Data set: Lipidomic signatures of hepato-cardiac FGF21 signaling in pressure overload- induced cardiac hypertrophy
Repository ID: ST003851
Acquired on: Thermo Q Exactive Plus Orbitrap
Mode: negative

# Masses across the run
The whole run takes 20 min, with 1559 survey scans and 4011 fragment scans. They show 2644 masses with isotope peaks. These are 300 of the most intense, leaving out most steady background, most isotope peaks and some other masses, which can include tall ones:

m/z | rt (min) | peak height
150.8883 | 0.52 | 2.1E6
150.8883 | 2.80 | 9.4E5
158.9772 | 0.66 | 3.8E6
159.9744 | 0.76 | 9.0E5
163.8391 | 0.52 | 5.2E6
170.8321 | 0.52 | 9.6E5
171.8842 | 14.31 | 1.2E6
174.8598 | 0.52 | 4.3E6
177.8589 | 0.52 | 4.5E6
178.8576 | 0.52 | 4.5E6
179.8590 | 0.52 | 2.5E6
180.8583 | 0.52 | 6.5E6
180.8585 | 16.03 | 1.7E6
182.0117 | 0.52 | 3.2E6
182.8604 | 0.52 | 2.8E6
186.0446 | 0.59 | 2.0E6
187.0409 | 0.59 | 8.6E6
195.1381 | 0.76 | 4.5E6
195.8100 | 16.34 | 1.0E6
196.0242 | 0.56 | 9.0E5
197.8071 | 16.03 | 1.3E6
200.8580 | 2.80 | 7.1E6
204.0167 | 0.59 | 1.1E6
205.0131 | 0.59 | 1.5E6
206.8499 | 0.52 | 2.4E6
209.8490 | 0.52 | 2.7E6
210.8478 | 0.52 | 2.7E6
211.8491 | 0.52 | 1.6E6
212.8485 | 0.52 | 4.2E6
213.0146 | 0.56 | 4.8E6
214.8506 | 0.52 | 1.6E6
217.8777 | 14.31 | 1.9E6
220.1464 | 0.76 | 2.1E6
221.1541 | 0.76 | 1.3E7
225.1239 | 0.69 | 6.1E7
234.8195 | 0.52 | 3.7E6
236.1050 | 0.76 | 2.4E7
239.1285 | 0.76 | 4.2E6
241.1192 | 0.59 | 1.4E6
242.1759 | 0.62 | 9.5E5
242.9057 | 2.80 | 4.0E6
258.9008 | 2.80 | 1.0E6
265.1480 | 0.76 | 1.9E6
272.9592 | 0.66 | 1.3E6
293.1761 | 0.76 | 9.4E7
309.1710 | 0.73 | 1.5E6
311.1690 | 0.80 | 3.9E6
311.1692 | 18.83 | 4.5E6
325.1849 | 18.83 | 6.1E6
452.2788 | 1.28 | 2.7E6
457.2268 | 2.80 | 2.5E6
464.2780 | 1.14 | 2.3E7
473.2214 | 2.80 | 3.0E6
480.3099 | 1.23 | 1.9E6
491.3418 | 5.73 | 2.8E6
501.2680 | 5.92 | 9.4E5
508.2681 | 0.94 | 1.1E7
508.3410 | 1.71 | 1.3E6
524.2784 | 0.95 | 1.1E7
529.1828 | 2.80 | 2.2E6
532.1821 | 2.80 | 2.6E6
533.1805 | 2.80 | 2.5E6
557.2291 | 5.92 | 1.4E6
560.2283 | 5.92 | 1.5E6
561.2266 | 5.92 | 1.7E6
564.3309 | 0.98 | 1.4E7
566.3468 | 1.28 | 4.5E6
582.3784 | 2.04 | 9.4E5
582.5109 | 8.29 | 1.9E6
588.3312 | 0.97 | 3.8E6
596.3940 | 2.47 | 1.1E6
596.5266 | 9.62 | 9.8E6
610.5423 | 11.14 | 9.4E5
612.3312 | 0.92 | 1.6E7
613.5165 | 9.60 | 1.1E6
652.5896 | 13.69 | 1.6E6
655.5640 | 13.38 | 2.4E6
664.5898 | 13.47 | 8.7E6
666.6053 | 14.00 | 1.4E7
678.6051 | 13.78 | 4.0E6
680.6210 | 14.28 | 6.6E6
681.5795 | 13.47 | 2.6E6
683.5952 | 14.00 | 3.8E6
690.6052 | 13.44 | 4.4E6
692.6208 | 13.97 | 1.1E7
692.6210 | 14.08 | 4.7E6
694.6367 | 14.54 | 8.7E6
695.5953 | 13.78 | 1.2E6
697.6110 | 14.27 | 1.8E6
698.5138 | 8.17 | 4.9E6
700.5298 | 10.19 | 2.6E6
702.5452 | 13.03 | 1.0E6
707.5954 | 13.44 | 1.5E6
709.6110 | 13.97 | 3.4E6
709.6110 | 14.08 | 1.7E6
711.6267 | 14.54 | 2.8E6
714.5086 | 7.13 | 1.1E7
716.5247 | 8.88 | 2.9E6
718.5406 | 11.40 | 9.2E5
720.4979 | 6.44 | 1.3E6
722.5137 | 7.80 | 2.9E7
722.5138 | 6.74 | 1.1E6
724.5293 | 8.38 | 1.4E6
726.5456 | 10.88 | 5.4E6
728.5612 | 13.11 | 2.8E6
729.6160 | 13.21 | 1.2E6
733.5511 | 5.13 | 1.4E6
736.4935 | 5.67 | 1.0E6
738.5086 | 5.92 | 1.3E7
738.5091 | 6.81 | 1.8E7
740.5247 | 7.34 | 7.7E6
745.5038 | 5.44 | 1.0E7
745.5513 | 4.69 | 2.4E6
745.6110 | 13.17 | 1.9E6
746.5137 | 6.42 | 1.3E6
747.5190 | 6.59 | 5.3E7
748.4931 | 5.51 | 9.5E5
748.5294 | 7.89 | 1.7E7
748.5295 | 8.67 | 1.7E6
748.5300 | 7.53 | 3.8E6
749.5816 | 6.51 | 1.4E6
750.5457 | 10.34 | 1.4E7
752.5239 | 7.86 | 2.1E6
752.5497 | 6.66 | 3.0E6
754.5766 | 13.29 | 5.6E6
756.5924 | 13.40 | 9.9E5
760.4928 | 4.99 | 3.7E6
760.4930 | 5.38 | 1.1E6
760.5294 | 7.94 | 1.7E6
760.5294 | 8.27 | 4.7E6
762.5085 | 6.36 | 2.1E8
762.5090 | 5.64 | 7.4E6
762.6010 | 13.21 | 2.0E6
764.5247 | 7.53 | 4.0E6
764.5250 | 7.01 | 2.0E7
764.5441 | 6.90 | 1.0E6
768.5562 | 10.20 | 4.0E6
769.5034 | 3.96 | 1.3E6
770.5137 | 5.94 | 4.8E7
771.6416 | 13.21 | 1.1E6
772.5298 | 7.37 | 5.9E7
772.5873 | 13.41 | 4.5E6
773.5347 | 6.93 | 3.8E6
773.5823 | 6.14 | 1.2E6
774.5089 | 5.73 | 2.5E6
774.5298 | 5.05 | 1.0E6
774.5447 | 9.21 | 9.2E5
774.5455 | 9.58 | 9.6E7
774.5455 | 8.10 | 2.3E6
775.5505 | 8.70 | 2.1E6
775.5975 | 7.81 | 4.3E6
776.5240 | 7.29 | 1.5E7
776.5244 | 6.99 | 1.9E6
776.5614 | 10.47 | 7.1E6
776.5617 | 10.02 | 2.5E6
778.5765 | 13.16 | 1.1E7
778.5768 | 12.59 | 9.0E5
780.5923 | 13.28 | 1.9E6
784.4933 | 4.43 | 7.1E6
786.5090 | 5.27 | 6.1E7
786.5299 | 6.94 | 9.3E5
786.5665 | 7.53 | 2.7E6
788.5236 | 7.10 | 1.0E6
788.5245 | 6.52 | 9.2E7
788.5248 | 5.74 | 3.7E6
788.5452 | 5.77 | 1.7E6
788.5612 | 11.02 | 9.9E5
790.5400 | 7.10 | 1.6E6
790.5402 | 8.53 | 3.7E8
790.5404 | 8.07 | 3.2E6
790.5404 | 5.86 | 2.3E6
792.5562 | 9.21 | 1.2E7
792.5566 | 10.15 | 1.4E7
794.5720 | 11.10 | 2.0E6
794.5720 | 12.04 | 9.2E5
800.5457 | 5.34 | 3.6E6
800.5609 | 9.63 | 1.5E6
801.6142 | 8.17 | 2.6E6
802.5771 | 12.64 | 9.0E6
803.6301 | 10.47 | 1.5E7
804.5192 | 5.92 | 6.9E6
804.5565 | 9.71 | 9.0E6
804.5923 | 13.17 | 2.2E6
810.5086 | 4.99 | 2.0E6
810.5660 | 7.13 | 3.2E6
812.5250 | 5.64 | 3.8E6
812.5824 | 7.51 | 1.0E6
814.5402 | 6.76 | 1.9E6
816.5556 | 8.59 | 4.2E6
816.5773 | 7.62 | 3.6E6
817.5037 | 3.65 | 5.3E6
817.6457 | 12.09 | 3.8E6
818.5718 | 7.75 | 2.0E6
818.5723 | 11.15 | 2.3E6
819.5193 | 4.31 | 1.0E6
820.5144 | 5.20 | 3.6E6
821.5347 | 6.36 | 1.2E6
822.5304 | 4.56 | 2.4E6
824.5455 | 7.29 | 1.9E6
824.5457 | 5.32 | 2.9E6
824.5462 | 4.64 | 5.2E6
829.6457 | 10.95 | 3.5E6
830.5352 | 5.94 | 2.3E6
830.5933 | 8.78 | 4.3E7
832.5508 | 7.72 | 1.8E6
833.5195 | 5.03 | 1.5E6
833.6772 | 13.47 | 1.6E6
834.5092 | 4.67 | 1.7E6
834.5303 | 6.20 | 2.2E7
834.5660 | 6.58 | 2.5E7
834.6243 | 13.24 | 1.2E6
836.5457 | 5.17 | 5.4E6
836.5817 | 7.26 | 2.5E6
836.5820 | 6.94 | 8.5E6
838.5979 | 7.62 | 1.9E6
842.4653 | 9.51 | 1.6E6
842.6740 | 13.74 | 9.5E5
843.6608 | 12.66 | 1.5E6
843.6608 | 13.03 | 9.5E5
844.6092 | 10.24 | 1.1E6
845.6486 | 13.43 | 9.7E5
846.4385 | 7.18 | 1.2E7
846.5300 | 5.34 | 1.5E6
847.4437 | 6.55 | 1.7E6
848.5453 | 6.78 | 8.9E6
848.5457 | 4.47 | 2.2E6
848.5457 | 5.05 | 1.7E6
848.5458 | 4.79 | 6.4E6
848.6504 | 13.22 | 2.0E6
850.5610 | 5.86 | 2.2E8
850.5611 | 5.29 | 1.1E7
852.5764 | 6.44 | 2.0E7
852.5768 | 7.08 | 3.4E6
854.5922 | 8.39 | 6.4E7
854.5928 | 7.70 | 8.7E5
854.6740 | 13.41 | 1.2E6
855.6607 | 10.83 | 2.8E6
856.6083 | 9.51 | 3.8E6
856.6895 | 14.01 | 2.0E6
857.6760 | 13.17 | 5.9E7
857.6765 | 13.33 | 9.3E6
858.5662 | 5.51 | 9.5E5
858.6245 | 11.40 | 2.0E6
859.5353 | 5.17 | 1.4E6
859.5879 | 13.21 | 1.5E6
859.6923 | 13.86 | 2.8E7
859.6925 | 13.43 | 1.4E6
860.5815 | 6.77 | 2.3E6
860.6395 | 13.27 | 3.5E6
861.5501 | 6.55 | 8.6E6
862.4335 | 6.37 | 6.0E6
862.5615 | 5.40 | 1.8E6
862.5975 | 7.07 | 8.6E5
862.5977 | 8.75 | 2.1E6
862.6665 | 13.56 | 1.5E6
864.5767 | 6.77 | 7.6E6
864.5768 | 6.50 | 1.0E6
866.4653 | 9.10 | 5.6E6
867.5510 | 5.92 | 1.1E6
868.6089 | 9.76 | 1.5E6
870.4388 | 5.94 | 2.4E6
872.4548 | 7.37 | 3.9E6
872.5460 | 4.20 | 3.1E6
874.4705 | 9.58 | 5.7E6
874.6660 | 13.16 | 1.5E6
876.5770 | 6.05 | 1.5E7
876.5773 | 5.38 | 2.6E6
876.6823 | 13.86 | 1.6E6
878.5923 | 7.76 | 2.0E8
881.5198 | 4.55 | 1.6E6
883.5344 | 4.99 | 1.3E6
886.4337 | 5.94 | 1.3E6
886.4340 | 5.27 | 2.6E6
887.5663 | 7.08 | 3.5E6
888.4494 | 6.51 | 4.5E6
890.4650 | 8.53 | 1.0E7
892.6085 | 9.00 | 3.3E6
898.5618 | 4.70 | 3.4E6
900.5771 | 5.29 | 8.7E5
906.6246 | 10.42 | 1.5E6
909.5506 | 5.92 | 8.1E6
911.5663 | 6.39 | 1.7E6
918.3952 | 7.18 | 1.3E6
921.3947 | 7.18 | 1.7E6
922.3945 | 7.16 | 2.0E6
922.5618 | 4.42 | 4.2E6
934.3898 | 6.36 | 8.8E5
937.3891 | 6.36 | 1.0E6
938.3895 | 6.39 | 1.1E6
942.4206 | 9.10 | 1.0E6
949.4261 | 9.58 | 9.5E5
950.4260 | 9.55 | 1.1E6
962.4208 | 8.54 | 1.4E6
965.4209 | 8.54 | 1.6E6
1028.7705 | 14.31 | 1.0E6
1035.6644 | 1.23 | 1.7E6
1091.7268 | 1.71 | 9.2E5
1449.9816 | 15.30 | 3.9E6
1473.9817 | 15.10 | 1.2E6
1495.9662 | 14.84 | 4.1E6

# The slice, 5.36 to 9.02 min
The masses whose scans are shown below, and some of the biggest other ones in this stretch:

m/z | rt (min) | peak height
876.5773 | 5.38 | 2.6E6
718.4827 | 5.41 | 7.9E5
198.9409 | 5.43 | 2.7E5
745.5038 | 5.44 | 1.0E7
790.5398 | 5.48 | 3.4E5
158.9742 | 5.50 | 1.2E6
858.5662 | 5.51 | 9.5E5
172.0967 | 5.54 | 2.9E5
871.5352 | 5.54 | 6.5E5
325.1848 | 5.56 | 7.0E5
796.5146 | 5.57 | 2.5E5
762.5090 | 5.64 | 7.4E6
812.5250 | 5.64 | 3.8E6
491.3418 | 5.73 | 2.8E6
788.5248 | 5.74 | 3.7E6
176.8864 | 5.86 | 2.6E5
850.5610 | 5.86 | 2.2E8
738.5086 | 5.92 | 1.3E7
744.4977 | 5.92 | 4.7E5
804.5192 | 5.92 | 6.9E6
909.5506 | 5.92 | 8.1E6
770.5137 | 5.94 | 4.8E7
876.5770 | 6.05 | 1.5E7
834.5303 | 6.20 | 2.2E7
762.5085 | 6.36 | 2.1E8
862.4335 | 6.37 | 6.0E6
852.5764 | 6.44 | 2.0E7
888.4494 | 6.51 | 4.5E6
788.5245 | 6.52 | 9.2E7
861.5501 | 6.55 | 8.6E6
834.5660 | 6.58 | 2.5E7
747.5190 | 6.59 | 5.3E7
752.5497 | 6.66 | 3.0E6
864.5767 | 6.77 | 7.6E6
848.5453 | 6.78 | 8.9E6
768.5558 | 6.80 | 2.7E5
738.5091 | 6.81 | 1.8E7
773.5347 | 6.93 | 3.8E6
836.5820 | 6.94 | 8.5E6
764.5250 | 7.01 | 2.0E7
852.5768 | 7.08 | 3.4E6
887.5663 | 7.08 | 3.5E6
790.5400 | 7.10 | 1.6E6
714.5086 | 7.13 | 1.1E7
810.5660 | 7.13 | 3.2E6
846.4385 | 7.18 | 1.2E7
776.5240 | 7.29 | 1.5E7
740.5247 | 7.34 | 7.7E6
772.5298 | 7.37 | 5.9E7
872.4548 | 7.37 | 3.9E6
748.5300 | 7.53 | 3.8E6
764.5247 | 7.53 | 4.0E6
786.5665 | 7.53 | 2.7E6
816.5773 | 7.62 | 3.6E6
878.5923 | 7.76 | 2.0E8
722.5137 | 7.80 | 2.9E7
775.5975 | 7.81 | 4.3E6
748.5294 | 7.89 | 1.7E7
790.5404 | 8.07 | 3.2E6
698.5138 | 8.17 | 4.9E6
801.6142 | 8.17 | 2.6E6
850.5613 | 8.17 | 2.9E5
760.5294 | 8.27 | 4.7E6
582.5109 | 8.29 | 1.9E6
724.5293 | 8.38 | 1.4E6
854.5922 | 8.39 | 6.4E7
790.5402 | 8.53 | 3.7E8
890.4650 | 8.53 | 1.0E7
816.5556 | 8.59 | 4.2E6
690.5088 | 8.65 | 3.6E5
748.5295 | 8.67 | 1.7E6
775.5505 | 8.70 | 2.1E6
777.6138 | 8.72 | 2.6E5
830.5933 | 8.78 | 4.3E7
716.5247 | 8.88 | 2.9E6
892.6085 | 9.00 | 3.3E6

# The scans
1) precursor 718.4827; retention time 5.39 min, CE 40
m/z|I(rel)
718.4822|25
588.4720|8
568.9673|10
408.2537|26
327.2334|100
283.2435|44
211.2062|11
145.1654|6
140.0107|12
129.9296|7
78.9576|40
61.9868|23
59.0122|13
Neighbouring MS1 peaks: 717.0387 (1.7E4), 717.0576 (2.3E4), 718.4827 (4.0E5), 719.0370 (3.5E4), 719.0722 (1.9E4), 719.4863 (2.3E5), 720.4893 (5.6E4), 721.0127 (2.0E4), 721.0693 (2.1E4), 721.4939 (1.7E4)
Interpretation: Composition C41H69NO7P-; not identified further. Class: Glycerophospholipids.

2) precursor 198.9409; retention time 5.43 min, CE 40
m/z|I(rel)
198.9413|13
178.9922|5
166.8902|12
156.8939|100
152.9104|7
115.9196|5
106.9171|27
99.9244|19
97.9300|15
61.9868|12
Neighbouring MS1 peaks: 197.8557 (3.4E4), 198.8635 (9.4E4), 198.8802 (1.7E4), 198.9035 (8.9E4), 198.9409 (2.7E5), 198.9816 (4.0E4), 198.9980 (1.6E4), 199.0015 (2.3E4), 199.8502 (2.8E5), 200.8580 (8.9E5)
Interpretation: Likely inorganic or metal-containing ion. The spectrum may be mixed.

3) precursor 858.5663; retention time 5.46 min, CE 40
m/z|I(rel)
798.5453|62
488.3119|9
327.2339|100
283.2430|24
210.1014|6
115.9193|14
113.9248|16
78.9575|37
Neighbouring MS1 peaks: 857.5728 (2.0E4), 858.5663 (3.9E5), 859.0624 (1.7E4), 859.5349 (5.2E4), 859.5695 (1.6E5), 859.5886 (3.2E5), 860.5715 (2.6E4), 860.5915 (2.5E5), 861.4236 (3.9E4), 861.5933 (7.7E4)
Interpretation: Mass differences fit C2H4O2 to 798.5453. Fragments: 798.5453 C47H77NO7P-, 283.2430 C21H31-. Likely the lipid PC O-40:9 (C48H80NO7P, [M+HCOO]-).

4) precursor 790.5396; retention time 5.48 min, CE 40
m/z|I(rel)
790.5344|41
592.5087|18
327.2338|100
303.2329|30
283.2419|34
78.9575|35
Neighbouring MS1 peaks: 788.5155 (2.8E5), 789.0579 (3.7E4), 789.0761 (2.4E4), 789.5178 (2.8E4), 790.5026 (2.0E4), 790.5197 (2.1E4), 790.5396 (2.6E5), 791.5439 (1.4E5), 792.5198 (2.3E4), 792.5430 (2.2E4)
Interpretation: Assigned product ions: 327.2338 C22H31O2-, 303.2329 C20H31O2-. Likely the lipid PE 40:6 (C45H78NO8P, [M-H]-).

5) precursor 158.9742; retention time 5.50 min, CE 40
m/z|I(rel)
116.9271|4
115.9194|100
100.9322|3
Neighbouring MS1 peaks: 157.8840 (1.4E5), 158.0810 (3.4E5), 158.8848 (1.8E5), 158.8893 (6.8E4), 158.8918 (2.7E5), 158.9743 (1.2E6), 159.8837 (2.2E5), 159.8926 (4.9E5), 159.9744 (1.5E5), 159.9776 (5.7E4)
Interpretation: Likely inorganic or metal-containing ion.

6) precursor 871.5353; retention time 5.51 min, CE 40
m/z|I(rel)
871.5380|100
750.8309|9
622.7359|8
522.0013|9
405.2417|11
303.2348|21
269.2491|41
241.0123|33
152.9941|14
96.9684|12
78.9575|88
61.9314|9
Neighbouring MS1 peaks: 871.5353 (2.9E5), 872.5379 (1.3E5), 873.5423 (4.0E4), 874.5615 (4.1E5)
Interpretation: Composition C46H80O13P-; not identified further. This scan alone may not settle the call.

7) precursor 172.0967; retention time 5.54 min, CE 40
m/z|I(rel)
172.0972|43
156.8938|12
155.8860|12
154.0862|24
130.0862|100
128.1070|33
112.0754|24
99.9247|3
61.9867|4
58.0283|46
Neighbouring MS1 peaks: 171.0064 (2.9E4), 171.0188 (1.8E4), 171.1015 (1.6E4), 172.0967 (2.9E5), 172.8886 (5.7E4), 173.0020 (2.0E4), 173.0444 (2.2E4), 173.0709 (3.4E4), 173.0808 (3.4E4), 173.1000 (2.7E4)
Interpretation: Mass differences fit H2O to 154.0862, C2H2O to 130.0862, CO2 to 128.1070, C2H4O2 to 112.0754. Best ion formula, uncertain: C8H14NO3-.

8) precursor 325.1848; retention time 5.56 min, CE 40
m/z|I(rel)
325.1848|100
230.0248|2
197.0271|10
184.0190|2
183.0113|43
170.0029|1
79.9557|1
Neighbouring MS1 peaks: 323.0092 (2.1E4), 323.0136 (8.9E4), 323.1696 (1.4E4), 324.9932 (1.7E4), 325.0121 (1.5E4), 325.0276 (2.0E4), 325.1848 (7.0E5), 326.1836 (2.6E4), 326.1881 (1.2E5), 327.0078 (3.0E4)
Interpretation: [M-H]- of C18H30O3S; a weak lead is 4-dodecan-6-ylbenzenesulfonic acid, CCCCCCC(CCCCC)c1ccc(S(=O)(=O)O)cc1 or something close to it. Class: Benzene and substituted derivatives.

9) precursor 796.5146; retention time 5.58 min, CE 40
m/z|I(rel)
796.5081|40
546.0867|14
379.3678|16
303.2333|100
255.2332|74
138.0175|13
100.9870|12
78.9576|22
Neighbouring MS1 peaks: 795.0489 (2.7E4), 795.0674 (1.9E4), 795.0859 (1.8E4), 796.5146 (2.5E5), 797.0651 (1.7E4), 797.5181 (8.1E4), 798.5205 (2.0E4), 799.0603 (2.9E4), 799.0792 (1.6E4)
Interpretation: Fragments: 303.2333 C20H31O2-, 255.2332 C16H31O2-. Likely the lipid PS 37:4 (C43H76NO10P, [M-H]-).

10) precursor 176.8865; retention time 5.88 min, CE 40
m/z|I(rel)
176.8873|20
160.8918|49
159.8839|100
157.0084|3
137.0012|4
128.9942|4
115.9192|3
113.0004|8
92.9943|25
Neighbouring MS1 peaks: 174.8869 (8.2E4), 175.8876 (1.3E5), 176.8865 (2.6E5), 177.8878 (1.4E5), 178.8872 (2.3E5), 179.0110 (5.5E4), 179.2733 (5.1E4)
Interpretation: Likely inorganic or metal-containing ion.

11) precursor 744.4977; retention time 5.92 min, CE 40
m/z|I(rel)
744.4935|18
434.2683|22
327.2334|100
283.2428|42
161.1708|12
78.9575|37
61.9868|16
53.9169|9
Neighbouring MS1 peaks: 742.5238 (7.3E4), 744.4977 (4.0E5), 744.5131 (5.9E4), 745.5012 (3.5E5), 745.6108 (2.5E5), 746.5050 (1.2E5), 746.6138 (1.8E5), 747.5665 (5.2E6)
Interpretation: Fragments: 327.2334 C22H31O2-, 283.2428 C21H31-. Composition C43H71NO7P-; not identified further. Class: Glycerophospholipids.

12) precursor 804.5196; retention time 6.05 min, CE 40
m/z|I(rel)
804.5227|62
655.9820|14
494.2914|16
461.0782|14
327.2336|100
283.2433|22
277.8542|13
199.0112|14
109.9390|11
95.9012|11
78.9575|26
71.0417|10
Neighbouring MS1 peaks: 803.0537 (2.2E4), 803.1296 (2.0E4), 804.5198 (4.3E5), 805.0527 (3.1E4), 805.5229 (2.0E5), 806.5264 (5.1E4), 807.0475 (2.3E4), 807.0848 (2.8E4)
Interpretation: Likely the lipid PE O-38:8 (C43H72NO7P, [M+CH3COO]-). This ion alone may not settle the call.

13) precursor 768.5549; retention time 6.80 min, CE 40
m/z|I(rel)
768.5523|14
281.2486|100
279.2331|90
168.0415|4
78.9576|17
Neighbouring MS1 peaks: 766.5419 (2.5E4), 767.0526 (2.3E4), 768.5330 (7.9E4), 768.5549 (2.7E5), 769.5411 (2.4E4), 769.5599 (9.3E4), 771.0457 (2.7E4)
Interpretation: Assigned product ions: 281.2486 C18H33O2-, 279.2331 C18H31O2-. Likely formula C43H80NO8P ([M-H]-, ion C43H79NO8P-). Class: Glycerophospholipids.
Possible structures for C43H80NO8P [M-H]- (probability):
  PE-NMe2(18:2(9Z,12Z)/18:1(9Z)), CCCCCC=CCC=CCCCCCCCC(=O)OCC(COP(=O)(O)OCCN(C)C)OC(=O)CCCCCCCC=CCCCCCCCC, p=14%
  PE-NMe2(18:1(9Z)/18:2(9Z,12Z)), CCCCCC=CCC=CCCCCCCCC(=O)OC(COC(=O)CCCCCCCC=CCCCCCCCC)COP(=O)(O)OCCN(C)C, p=3%
  none of these, p=83%

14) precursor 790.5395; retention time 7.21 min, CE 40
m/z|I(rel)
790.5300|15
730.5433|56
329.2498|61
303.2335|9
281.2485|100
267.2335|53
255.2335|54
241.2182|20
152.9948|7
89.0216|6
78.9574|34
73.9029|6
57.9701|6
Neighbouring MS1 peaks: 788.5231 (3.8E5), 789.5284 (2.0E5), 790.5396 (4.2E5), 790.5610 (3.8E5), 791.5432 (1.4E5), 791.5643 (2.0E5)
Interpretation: Likely formula C45H78NO8P ([M-H]-, ion C45H77NO8P-). Class: Glycerophospholipids.

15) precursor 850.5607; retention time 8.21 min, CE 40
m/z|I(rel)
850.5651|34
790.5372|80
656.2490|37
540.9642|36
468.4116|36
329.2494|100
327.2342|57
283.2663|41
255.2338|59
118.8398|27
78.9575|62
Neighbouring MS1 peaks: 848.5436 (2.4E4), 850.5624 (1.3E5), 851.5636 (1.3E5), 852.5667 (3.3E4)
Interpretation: Assigned product ions: 790.5372 C45H77NO8P-, 329.2494 C22H33O2-. [M+HCOO]- of PC 16:0_22:6, C46H80NO8P (rule-based lipid annotation). Chain lengths come from the fragments; sn-positions and double-bond positions are open.

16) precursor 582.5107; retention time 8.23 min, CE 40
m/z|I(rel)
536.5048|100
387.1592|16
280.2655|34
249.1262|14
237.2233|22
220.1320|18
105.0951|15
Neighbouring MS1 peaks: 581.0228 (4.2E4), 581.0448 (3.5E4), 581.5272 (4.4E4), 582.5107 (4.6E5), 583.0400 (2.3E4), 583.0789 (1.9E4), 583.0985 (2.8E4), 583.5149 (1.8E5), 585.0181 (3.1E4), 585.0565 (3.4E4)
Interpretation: Composition C35H68NO5-; not identified further. Class: Sphingolipids.

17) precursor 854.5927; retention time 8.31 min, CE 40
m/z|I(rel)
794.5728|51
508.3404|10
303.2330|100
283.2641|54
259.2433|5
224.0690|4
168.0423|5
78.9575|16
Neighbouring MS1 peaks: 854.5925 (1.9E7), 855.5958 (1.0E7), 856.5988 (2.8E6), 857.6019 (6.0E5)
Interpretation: [M+HCOO]- of PC 18:0_20:4, C46H84NO8P (rule-based lipid annotation). Double-bond positions are not determined.

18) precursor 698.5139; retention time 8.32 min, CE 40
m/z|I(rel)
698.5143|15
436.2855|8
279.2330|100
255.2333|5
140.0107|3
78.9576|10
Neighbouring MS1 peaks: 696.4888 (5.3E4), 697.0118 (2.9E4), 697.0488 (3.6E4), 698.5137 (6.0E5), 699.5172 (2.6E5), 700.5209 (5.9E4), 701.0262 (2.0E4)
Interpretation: Likely formula C39H74NO7P ([M-H]-, ion C39H73NO7P-). Class: Glycerophospholipids.

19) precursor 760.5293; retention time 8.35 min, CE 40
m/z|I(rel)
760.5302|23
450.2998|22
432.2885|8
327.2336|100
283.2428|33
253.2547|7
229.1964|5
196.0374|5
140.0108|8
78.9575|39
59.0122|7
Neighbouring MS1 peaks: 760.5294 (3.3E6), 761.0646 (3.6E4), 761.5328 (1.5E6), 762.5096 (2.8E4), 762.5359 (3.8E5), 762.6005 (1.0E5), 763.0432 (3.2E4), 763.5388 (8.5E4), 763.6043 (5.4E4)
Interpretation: Likely formula C44H76NO7P ([M-H]-, ion C44H75NO7P-). Class: Glycerophospholipids.

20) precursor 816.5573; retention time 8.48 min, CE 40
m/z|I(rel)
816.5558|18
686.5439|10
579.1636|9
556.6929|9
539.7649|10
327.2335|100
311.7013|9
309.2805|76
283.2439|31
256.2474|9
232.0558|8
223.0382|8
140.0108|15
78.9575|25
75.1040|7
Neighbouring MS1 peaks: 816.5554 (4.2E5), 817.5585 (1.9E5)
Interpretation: Fragment formulas: 327.2335 C22H31O2-, 309.2805 C20H37O2-. [M-H]- of PE 20:1_22:6, C47H80NO8P (rule-based lipid annotation). Double-bond positions are not determined.

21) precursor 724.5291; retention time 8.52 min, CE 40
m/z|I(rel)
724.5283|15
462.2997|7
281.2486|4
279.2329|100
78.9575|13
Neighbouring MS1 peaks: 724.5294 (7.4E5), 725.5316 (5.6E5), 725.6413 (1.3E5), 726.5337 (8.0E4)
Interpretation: Likely formula C41H76NO7P ([M-H]-, ion C41H75NO7P-). Class: Glycerophospholipids.

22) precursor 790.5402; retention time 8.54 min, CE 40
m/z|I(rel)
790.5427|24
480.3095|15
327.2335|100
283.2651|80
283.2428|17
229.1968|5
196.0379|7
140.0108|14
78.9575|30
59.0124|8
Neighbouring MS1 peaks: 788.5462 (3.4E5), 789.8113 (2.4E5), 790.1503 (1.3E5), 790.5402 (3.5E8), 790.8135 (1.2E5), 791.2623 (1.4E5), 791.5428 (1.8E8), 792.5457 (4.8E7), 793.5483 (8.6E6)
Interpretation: Assigned ions: 480.3095 C23H47NO7P-, 327.2335 C22H31O2-, 283.2428 C21H31-, 229.1968 C17H25-, 196.0379 C5H11NO5P-, 140.0108 C2H7NO4P-. The fragments point to phosphatidylethanolamine: PE 18:0_22:6, C45H78NO8P, [M-H]-. Chain lengths come from the fragments; sn-positions and double-bond positions are open.

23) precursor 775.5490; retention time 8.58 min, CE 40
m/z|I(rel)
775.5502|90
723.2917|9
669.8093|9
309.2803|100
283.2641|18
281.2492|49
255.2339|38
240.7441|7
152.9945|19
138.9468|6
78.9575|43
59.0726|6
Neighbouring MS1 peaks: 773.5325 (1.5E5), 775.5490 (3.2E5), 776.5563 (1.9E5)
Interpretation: phosphatidylglycerol (or its isomer BMP); PG 36:1; C42H81O10P; [M-H]-. Only the total of carbons and double bonds is known.

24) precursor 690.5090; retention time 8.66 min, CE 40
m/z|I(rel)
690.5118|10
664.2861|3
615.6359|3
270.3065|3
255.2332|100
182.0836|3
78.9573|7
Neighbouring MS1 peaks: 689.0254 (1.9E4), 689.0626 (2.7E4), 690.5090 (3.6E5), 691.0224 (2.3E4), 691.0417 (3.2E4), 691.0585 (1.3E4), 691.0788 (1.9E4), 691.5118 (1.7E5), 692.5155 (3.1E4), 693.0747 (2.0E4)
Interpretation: Likely formula C37H74NO8P ([M-H]-, ion C37H73NO8P-). Class: Glycerophospholipids.

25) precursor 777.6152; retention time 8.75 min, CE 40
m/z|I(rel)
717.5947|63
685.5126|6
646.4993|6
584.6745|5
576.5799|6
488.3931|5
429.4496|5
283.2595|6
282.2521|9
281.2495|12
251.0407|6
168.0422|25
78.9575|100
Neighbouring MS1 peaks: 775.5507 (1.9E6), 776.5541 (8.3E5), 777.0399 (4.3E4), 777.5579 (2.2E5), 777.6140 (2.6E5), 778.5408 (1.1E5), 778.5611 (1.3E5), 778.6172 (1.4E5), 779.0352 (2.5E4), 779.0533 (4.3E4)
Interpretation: Lipid: SM 36:0;O2 (C41H85N2O6P, [M+HCOO]-). Sum composition; the individual chains are not resolved.

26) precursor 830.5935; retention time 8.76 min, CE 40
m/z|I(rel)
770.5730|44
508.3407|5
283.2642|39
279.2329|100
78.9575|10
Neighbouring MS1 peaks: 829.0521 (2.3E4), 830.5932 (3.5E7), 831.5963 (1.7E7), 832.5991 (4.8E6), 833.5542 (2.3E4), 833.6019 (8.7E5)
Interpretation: Level 3: PC 18:0_18:2 | C44H84NO8P | [M+HCOO]-. Double-bond positions are not determined.

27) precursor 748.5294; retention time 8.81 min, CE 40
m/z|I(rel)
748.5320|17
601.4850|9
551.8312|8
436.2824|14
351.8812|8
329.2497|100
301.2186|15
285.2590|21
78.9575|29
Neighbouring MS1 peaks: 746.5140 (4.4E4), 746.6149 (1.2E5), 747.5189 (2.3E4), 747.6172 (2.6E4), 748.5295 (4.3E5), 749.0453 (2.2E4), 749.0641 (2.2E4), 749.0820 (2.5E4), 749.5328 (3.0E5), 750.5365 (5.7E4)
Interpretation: Fragments: 436.2824 C21H43NO6P-, 285.2590 C21H33-. Likely formula C43H76NO7P ([M-H]-, ion C43H75NO7P-). Class: Glycerophospholipids.

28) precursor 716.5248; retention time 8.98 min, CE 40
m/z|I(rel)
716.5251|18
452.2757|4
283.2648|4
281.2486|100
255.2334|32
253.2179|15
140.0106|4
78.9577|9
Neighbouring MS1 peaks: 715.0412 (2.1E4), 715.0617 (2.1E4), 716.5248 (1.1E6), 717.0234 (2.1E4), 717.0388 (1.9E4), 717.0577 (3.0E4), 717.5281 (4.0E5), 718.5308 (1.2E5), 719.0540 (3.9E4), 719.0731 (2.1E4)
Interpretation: [M-H]- of PE 16:0_18:1, C39H76NO8P (rule-based lipid annotation).

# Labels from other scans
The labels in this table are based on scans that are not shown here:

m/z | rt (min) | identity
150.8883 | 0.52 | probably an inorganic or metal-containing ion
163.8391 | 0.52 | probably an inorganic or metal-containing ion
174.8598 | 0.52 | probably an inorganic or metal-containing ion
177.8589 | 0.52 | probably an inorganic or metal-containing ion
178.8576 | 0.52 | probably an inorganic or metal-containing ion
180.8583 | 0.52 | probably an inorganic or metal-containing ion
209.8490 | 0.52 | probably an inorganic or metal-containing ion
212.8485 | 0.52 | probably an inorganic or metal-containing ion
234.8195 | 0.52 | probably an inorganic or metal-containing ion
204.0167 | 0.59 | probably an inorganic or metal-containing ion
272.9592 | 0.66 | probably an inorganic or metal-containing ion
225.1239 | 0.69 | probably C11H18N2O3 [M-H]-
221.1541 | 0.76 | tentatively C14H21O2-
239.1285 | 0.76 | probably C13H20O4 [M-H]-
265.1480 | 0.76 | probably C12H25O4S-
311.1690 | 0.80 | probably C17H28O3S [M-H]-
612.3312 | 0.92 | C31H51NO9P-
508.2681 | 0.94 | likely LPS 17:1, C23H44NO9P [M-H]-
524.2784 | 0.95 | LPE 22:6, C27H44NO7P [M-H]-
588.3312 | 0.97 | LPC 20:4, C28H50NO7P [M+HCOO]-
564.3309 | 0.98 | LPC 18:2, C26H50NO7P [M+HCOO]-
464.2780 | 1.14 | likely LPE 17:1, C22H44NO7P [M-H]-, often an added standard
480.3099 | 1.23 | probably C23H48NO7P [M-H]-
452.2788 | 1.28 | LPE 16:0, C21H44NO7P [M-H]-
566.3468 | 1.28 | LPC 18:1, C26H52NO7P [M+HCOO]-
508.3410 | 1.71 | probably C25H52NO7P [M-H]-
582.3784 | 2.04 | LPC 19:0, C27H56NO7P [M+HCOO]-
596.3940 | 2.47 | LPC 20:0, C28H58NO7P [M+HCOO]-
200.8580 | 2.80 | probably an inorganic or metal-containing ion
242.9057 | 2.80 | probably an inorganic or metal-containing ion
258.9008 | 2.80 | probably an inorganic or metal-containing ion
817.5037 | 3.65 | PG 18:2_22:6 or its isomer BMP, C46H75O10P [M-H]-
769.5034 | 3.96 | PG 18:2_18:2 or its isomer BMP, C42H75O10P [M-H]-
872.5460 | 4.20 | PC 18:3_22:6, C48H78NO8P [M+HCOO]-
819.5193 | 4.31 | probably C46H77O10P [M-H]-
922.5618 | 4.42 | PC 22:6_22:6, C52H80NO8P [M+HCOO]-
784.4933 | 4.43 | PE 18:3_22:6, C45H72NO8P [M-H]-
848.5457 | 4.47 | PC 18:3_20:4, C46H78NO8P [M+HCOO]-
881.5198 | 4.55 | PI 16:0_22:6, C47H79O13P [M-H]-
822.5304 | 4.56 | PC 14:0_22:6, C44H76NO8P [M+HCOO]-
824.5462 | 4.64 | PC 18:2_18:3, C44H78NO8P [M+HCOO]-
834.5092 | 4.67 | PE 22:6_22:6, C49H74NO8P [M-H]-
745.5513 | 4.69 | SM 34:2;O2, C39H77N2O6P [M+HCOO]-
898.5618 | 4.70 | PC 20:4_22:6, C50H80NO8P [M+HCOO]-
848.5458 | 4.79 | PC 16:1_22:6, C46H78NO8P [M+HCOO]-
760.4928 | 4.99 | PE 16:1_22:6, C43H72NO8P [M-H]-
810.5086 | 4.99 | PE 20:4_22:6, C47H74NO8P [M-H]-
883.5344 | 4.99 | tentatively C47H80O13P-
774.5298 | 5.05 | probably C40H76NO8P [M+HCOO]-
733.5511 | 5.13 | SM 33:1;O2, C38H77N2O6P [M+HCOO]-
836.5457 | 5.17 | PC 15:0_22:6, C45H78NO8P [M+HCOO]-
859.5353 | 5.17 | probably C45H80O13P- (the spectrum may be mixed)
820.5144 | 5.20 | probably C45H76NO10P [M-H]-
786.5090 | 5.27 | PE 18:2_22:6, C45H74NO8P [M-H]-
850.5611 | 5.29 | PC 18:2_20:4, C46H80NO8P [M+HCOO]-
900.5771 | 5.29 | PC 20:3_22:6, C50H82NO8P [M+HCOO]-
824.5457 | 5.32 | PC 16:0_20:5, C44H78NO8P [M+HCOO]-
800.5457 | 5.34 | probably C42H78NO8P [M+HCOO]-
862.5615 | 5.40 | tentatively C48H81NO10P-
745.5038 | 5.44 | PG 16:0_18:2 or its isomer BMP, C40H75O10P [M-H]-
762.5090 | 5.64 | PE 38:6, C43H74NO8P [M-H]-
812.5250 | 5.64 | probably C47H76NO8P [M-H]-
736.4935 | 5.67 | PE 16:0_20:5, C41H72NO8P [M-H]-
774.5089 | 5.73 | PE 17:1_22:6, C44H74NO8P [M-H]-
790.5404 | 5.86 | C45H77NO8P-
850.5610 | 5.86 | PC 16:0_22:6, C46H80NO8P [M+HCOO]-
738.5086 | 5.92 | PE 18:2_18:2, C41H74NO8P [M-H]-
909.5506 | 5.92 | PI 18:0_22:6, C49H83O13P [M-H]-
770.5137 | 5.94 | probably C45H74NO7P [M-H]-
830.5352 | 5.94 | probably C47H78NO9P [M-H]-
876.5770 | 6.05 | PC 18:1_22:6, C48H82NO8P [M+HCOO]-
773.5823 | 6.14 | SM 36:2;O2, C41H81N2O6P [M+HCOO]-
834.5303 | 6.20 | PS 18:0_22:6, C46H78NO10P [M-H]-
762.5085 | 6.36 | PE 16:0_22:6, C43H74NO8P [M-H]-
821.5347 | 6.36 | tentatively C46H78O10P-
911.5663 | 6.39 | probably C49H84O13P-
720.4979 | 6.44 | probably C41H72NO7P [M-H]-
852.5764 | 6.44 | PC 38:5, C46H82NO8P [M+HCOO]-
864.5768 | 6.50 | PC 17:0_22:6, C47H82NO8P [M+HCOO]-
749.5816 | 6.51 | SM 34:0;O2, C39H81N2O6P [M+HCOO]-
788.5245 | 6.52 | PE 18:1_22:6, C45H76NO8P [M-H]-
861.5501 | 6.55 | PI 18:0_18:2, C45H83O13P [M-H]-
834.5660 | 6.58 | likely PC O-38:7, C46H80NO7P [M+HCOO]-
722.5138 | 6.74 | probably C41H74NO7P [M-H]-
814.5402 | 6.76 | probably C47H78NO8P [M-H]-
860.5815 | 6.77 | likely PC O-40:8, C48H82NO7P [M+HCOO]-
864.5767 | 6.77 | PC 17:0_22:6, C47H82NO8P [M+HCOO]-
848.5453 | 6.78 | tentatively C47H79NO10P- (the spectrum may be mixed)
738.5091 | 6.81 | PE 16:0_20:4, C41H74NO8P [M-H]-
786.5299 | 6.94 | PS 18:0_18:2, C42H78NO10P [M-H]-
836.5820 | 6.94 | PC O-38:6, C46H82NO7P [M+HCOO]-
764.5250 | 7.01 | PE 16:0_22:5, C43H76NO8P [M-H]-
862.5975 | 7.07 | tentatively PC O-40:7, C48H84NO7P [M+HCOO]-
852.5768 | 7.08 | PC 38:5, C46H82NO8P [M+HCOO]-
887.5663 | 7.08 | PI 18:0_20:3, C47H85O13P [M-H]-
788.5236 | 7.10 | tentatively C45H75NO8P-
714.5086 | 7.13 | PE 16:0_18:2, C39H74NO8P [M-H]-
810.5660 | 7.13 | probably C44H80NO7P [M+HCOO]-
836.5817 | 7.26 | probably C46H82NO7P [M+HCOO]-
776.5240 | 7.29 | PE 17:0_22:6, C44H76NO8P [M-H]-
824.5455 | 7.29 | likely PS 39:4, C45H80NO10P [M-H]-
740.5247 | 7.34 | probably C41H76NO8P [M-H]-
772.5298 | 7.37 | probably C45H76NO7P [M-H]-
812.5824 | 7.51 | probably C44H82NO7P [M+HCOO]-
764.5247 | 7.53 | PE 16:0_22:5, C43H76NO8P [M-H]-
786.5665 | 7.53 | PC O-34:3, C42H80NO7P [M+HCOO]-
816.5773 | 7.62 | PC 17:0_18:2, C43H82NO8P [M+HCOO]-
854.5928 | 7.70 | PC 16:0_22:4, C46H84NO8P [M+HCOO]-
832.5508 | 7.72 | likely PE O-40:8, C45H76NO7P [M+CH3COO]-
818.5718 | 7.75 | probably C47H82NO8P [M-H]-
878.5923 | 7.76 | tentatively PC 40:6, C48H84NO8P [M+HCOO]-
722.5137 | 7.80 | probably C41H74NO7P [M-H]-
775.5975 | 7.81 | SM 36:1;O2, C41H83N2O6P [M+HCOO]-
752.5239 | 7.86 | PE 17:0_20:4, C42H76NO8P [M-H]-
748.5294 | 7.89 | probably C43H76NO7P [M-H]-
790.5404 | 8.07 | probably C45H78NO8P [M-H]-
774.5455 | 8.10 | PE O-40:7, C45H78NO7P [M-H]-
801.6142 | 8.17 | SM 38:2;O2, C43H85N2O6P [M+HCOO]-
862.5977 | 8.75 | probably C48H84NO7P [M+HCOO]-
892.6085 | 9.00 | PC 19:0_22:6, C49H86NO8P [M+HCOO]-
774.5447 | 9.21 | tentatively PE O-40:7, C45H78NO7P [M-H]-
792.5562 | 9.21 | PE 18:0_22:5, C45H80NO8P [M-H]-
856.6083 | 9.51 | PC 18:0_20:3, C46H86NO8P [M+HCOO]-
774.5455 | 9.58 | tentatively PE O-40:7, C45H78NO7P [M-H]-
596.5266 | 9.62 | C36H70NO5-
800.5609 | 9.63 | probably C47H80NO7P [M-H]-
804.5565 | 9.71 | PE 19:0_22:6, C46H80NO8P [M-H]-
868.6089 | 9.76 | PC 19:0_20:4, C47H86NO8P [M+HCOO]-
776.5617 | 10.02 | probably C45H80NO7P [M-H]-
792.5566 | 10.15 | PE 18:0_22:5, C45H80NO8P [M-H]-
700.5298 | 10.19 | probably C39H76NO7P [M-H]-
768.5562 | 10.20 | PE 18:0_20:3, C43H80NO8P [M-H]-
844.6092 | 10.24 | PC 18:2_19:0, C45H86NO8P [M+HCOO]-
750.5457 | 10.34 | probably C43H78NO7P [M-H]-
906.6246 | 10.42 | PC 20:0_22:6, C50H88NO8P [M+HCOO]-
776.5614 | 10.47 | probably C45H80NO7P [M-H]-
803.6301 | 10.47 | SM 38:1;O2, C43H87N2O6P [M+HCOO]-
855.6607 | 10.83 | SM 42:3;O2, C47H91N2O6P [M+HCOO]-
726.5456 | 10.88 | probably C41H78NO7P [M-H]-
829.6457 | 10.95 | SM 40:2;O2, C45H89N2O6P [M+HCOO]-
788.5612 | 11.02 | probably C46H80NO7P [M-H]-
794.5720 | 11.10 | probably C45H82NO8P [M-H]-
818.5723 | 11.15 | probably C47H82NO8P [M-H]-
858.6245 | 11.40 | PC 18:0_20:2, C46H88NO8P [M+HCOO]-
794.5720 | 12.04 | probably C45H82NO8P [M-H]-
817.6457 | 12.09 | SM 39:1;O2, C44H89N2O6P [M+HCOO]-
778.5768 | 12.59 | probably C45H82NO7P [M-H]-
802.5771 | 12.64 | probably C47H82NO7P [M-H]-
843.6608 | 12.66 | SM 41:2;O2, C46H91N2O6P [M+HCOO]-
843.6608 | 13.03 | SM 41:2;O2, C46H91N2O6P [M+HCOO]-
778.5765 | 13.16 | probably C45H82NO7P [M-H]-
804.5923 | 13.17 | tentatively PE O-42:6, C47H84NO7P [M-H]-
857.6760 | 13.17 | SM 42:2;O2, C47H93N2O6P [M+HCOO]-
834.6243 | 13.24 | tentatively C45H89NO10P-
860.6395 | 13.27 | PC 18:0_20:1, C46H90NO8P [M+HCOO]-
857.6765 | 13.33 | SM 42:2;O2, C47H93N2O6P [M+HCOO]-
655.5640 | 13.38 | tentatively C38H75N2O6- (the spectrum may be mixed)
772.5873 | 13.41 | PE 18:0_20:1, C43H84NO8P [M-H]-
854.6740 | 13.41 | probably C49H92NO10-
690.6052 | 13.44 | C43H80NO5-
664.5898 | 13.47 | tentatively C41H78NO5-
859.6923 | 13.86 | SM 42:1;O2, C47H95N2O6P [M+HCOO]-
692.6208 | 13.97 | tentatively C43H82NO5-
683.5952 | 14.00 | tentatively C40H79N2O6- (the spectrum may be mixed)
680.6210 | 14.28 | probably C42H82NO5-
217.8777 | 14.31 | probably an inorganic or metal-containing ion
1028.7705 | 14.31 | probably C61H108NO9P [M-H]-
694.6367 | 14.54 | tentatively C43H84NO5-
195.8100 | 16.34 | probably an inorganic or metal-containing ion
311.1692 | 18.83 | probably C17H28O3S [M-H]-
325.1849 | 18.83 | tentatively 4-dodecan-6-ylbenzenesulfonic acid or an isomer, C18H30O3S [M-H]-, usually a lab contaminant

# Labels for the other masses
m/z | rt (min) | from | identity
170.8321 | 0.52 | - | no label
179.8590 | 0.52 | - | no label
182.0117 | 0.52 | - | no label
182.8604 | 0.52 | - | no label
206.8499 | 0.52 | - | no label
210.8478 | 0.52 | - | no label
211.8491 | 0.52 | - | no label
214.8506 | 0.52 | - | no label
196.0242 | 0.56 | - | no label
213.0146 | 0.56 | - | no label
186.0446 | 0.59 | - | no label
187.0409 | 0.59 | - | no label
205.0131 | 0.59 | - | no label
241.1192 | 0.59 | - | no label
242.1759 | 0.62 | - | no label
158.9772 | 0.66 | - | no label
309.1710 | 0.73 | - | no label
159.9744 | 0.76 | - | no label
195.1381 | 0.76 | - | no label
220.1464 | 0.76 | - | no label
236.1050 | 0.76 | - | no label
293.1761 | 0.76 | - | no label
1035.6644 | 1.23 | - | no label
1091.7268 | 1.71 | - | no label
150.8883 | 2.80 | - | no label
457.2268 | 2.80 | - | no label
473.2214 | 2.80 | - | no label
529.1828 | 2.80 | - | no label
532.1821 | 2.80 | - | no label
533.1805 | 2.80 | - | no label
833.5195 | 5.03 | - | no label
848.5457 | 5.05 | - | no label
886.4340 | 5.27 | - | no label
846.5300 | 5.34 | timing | probably [M-H+HCOONa]- of the molecule that gives 824.5457 (PC 16:0_20:5)
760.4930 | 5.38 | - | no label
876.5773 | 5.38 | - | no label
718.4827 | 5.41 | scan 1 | C41H69NO7P-
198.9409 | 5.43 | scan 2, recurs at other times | probably an inorganic or metal-containing ion (perhaps background, or a peak's tail)
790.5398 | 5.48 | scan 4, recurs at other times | likely PE 40:6, C45H78NO8P [M-H]- (perhaps background, or a peak's tail)
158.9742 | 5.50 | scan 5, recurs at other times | probably an inorganic or metal-containing ion (perhaps background, or a peak's tail)
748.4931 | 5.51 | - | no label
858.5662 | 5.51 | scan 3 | likely PC O-40:9, C48H80NO7P [M+HCOO]-
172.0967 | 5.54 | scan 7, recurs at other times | tentatively C8H14NO3- (perhaps background, or a peak's tail)
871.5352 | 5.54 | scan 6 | probably C46H80O13P-
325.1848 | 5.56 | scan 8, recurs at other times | tentatively 4-dodecan-6-ylbenzenesulfonic acid or an isomer, C18H30O3S [M-H]-, usually a lab contaminant (perhaps background, or a peak's tail)
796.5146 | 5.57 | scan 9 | likely PS 37:4, C43H76NO10P [M-H]-
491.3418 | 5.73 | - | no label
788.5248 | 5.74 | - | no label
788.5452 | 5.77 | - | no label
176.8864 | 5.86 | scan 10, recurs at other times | probably an inorganic or metal-containing ion (perhaps background, or a peak's tail)
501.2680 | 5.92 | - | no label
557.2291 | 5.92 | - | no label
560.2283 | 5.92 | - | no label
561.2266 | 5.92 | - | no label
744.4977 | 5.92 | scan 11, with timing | probably [M-H]- of the molecule that gives 804.5192 (likely PE O-38:8)
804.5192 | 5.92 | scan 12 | likely PE O-38:8, C43H72NO7P [M+CH3COO]-
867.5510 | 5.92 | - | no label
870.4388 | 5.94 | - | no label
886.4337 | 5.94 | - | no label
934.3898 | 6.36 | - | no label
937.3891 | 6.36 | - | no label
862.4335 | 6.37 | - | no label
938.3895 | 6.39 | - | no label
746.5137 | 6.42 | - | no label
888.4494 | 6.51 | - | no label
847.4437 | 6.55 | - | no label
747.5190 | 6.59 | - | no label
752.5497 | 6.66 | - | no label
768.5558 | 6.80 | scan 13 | probably C43H80NO8P [M-H]-
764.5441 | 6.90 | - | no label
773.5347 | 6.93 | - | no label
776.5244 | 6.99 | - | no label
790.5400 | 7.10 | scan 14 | probably C45H78NO8P [M-H]-
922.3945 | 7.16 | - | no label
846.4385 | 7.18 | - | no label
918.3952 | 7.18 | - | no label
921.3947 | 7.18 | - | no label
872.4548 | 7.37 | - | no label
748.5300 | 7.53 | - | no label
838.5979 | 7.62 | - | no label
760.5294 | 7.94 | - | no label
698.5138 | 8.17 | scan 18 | probably C39H74NO7P [M-H]-
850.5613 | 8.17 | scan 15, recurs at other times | PC 16:0_22:6, C46H80NO8P [M+HCOO]- (perhaps background, or a peak's tail)
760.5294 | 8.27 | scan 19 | probably C44H76NO7P [M-H]-
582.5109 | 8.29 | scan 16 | C35H68NO5-
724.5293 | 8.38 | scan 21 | probably C41H76NO7P [M-H]-
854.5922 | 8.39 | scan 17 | PC 18:0_20:4, C46H84NO8P [M+HCOO]-
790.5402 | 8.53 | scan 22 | PE 18:0_22:6, C45H78NO8P [M-H]-
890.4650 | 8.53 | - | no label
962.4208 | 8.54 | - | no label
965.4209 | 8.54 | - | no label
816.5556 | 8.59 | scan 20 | PE 20:1_22:6, C47H80NO8P [M-H]-
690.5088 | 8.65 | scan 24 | probably C37H74NO8P [M-H]-
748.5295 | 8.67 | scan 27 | probably C43H76NO7P [M-H]-
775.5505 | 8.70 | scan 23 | PG 36:1 or its isomer BMP, C42H81O10P [M-H]-
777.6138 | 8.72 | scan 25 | SM 36:0;O2, C41H85N2O6P [M+HCOO]-
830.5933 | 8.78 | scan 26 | PC 18:0_18:2, C44H84NO8P [M+HCOO]-
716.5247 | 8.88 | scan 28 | PE 16:0_18:1, C39H76NO8P [M-H]-
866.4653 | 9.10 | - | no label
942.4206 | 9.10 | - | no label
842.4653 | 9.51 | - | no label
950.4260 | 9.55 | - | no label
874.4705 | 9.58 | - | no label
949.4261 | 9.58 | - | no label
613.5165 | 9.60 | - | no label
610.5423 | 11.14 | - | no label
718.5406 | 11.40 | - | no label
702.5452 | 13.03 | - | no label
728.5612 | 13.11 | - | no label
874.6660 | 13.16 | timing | probably [M+NO3]- of the molecule that gives 857.6760 (SM 42:2;O2)
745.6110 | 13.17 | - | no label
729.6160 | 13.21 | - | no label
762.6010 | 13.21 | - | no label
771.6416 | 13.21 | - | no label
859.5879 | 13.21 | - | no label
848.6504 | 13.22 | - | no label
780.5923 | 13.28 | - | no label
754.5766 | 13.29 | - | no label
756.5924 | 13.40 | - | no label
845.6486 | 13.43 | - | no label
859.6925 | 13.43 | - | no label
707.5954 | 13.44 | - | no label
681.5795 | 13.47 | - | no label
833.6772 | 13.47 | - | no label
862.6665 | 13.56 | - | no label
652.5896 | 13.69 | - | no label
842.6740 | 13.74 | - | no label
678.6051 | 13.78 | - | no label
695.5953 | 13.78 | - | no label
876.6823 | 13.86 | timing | probably [M+NO3]- of the molecule that gives 859.6923 (SM 42:1;O2)
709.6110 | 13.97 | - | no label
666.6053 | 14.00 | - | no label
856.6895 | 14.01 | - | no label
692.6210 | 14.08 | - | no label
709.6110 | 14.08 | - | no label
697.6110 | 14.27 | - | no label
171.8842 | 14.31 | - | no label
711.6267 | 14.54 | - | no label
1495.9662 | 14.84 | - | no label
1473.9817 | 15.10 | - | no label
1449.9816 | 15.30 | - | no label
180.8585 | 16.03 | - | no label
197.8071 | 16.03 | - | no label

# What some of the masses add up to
- At 5.32 min, 2 masses probably come from one molecule, PC 16:0_20:5 (C44H78NO8P): 824.5457 [M+HCOO]- and 846.5300 [M-H+HCOONa]-.
- At 5.92 min, 2 masses probably come from one molecule, likely PE O-38:8 (C43H72NO7P): 804.5192 [M+CH3COO]- and 744.4977 [M-H]-.
- At 13.17 min, 2 masses probably come from one molecule, SM 42:2;O2 (C47H93N2O6P): 857.6760 [M+HCOO]- and 874.6660 [M+NO3]-.
- At 13.86 min, 2 masses probably come from one molecule, SM 42:1;O2 (C47H95N2O6P): 859.6923 [M+HCOO]- and 876.6823 [M+NO3]-.